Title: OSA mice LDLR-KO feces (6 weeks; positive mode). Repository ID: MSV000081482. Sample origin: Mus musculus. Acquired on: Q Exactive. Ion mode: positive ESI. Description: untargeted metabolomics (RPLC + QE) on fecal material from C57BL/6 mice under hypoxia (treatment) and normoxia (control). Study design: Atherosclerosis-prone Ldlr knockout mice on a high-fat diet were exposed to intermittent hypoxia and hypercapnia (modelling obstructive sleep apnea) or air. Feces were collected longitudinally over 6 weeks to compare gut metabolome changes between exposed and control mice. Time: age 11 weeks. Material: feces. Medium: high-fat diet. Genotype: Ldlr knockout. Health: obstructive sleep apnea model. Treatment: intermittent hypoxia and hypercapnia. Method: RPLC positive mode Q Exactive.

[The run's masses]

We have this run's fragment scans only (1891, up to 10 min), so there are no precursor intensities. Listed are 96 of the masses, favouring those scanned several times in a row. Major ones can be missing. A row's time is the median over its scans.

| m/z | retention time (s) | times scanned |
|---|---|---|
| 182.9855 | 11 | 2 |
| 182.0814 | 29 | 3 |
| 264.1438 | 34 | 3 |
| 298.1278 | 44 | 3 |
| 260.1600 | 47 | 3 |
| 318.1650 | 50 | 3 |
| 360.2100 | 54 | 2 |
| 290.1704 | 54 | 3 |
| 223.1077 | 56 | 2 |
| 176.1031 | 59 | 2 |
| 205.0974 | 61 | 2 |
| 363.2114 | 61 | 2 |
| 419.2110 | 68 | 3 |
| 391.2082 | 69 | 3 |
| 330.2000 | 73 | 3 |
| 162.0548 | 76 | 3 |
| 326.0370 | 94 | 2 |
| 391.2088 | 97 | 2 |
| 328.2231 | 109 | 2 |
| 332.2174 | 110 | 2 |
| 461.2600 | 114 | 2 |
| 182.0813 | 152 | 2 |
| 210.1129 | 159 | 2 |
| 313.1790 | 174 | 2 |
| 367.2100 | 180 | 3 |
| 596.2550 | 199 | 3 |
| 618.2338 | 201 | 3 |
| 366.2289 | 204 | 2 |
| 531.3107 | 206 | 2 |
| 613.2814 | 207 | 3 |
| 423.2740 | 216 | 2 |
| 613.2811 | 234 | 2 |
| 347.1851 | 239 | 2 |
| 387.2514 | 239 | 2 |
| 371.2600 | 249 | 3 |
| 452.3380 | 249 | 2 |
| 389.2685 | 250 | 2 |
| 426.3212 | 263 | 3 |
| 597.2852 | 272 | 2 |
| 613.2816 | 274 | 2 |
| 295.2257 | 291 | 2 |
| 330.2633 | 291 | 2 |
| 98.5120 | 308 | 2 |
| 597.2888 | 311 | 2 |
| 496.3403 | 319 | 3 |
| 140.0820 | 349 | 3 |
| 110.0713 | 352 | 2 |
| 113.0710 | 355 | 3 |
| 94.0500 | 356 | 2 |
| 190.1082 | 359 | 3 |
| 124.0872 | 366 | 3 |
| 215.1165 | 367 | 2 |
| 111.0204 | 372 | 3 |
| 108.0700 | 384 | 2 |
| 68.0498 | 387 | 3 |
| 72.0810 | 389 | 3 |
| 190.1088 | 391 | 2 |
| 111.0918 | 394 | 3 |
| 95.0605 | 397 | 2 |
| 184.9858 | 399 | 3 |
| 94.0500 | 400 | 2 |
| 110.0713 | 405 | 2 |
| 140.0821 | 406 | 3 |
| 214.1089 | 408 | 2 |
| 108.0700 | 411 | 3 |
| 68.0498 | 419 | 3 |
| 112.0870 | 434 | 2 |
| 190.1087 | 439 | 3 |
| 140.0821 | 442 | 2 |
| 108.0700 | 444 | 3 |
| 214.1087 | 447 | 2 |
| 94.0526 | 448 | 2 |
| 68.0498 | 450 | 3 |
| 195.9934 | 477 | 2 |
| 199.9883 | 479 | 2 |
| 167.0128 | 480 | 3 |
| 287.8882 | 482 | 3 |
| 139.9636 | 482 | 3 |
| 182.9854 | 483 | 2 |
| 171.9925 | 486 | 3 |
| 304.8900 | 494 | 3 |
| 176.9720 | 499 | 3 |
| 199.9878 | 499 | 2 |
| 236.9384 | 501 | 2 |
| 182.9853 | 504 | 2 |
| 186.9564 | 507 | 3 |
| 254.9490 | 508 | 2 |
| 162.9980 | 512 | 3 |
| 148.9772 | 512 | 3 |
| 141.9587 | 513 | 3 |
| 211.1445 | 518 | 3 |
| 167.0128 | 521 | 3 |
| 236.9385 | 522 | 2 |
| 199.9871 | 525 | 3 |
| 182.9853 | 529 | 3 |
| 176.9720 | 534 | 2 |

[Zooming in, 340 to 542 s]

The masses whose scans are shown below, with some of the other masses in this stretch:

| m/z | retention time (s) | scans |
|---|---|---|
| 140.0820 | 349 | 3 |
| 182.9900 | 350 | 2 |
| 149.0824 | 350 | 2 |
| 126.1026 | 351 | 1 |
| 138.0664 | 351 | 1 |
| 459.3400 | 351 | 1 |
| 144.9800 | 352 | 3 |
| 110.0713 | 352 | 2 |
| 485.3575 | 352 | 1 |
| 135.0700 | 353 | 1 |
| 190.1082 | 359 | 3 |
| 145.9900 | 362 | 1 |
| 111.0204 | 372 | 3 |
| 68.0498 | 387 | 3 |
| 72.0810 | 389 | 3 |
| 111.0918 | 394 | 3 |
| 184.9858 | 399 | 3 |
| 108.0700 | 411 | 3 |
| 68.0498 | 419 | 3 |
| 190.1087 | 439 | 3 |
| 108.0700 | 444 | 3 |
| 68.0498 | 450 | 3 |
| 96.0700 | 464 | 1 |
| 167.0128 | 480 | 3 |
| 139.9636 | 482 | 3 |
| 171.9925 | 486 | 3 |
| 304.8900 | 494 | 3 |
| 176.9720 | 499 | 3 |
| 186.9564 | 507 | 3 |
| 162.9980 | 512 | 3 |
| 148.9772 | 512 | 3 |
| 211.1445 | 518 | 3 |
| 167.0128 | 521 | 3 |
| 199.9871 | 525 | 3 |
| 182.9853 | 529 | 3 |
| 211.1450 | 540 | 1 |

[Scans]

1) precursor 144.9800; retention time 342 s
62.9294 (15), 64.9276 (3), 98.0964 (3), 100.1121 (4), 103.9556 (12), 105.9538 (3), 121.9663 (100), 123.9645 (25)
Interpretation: Reads as inorganic or metal-containing ion.

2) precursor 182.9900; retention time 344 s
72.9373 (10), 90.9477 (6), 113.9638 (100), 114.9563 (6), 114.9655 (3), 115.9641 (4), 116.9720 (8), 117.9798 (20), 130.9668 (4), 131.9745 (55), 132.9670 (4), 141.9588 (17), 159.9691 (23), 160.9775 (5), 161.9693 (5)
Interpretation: Reads as inorganic or metal-containing ion.

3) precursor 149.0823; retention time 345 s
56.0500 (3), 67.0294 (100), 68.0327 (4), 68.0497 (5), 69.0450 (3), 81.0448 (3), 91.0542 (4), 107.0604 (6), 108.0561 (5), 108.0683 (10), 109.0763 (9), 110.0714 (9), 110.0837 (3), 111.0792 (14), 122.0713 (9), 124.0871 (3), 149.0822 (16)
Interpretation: Ion C7H9N4+, likely [M+H]+ of C7H8N4; structure open.
Possible structures for C7H8N4 [M+H]+ (probability):
  (2,6-dimethylpyrimidin-4-yl)cyanamide, Cc1cc(NC#N)nc(C)n1, p=0.22
  (4,6-Dimethylpyrimidin-2-yl)cyanamide, Cc1cc(C)nc(NC#N)n1, p=0.14
  5,7-dimethyl-[1,2,4]triazolo[1,5-a]pyrimidine, Cc1cc(C)n2ncnc2n1, p=0.10
  something else, p=0.54
Peak assignments:
  67.0294 C3H3N2+ (loss of C4H6N2)
  68.0497 C4H6N+ (loss of C3H3N3)
  107.0604 C6H7N2+ (loss of CH2N2)
  108.0561 C5H6N3+ (loss of C2H3N)
  108.0683 C6H8N2+•
  109.0763 C6H9N2+ (loss of CN2)
  110.0714 C5H8N3+ (loss of C2HN)
  122.0713 C6H8N3+ (loss of HCN)
  149.0822 C7H9N4+ precursor

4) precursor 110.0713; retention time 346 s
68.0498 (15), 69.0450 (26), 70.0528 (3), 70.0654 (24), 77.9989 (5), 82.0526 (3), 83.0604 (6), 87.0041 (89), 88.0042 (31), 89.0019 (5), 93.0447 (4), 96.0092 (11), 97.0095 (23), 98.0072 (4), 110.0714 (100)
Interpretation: Composition C5H8N3+; not identified further. A better scan would help confirm this.

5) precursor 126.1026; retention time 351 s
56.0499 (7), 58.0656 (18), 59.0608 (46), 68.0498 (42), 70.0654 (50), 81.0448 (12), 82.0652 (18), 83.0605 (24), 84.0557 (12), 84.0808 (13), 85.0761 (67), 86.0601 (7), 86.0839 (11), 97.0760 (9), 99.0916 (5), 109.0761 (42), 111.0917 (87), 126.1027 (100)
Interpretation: Composition C6H12N3+; not identified further.
Peak assignments:
  56.0499 C3H6N+ (loss of C3H6N2)
  58.0656 C3H8N+ (loss of C3H4N2)
  59.0608 C2H7N2+ (loss of C4H5N)
  68.0498 C4H6N+ (loss of C2H6N2)
  70.0654 C4H8N+ (loss of C2H4N2)
  81.0448 C4H5N2+ (loss of C2H7N)
  82.0652 C5H8N+ (loss of CH4N2)
  83.0605 C4H7N2+ (loss of C2H5N)
  84.0557 C3H6N3+ (loss of C3H6)
  84.0808 C5H10N+ (loss of CH2N2)
  85.0761 C4H9N2+ (loss of C2H3N)
  97.0760 C5H9N2+ (loss of CH3N)
  99.0916 C5H11N2+ (loss of HCN)
  109.0761 C6H9N2+ (loss of NH3)
  126.1027 C6H12N3+ precursor

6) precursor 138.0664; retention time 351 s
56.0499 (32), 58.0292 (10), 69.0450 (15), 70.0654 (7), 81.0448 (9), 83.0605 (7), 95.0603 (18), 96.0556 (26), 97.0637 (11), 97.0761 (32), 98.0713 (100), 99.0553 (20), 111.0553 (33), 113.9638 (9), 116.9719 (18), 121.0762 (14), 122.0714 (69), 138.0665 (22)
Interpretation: Tentative composition C6H8N3O+.
Peak assignments:
  56.0499 C3H6N+ (loss of C3H2N2O)
  58.0292 C2H4NO+ (loss of C4H4N2)
  69.0450 C3H5N2+ (loss of C3H3NO)
  70.0654 C4H8N+ (loss of C2N2O)
  81.0448 C4H5N2+ (loss of C2H3NO)
  83.0605 C4H7N2+ (loss of C2HNO)
  95.0603 C5H7N2+ (loss of HNCO)
  96.0556 C4H6N3+ (loss of C2H2O)
  99.0553 C4H7N2O+ (loss of C2HN)
  111.0553 C5H7N2O+ (loss of HCN)
  138.0665 C6H8N3O+ precursor

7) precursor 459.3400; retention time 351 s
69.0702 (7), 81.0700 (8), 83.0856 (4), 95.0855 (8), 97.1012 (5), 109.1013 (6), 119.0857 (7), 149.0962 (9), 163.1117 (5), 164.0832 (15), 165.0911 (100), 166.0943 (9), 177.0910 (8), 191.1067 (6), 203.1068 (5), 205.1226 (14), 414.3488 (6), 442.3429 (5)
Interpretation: By mass alone: 119.0857 C9H11+, 109.1013 C8H13+, 95.0855 C7H11+, 81.0700 C6H9+, 69.0702 C5H9+.

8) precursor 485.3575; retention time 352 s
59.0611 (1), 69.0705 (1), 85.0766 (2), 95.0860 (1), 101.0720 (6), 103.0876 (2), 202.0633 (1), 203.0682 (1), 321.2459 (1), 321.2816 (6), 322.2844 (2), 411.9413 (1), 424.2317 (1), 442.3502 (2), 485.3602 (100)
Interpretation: Precursor loses HNCO to 442.3502. By mass alone: 103.0876 C4H11N2O+, 95.0860 C7H11+, 85.0766 C4H9N2+, 69.0705 C5H9+, 59.0611 C2H7N2+.

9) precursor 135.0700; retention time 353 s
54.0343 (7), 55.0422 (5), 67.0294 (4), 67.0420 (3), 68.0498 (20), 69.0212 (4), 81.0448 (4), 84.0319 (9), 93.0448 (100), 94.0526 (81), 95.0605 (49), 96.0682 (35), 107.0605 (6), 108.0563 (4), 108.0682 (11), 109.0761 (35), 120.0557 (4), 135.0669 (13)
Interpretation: By mass alone: 68.0498 C4H6N+.

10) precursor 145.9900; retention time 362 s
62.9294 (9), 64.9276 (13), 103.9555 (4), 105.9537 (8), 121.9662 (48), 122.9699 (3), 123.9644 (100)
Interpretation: Reads as inorganic or metal-containing ion.

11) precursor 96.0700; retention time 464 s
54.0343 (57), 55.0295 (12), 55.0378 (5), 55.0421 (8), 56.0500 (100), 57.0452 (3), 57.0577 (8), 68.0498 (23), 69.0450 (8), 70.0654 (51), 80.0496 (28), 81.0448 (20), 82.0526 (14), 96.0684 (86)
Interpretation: By mass alone: 81.0448 C4H5N2+, 80.0496 C5H6N+, 69.0450 C3H5N2+, 68.0498 C4H6N+, 56.0500 C3H6N+, 55.0295 C2H3N2+, 54.0343 C3H4N+.

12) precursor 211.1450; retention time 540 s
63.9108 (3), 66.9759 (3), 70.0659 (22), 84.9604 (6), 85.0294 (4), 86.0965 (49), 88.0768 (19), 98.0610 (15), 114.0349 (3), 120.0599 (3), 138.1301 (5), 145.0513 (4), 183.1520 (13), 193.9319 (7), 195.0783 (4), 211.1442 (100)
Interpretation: Tentatively Cyclo(proline-leucine), CC(C)CC1NC(=O)C2CCCN2C1=O or a related isomer (C11H18N2O2, [M+H]+). Likely class: Carboxylic acids and derivatives.
Peak assignments:
  70.0659 C4H8N+
  85.0294 C4H5O2+
  86.0965 C5H12N+
  98.0610 C5H8NO+
  211.1442 C11H19N2O2+ precursor

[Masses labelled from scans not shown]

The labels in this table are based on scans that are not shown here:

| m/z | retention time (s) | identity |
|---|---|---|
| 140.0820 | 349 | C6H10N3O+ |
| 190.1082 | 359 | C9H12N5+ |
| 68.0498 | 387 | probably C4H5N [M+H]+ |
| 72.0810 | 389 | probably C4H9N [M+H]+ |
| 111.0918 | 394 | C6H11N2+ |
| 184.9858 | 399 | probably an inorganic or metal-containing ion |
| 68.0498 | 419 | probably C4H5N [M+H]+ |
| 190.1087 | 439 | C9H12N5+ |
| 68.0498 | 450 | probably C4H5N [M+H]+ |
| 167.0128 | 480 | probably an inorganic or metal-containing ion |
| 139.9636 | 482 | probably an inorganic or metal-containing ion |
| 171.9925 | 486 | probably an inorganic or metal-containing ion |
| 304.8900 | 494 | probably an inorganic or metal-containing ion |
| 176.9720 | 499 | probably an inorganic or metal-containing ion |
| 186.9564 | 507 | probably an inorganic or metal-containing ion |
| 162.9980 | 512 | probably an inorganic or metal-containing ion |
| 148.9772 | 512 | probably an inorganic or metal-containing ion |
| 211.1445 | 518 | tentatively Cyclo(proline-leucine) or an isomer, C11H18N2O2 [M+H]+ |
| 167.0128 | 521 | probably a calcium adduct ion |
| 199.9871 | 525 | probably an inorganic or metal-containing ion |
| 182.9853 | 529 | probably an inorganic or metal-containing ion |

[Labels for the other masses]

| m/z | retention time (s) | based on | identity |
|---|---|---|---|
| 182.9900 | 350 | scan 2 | probably an inorganic or metal-containing ion |
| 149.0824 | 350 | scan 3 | probably C7H8N4 [M+H]+ |
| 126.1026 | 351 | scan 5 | C6H12N3+ |
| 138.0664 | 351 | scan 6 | tentatively C6H8N3O+ |
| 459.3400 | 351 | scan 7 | unknown |
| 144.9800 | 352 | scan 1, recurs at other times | probably an inorganic or metal-containing ion (perhaps background, or a peak's tail) |
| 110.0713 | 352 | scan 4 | probably C5H8N3+ |
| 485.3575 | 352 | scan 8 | unknown |
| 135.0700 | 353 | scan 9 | unknown |
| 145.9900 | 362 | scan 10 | probably an inorganic or metal-containing ion |
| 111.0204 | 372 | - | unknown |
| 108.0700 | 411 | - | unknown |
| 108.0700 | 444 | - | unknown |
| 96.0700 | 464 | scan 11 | unknown |
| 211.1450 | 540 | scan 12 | tentatively Cyclo(proline-leucine) or an isomer, C11H18N2O2 [M+H]+ |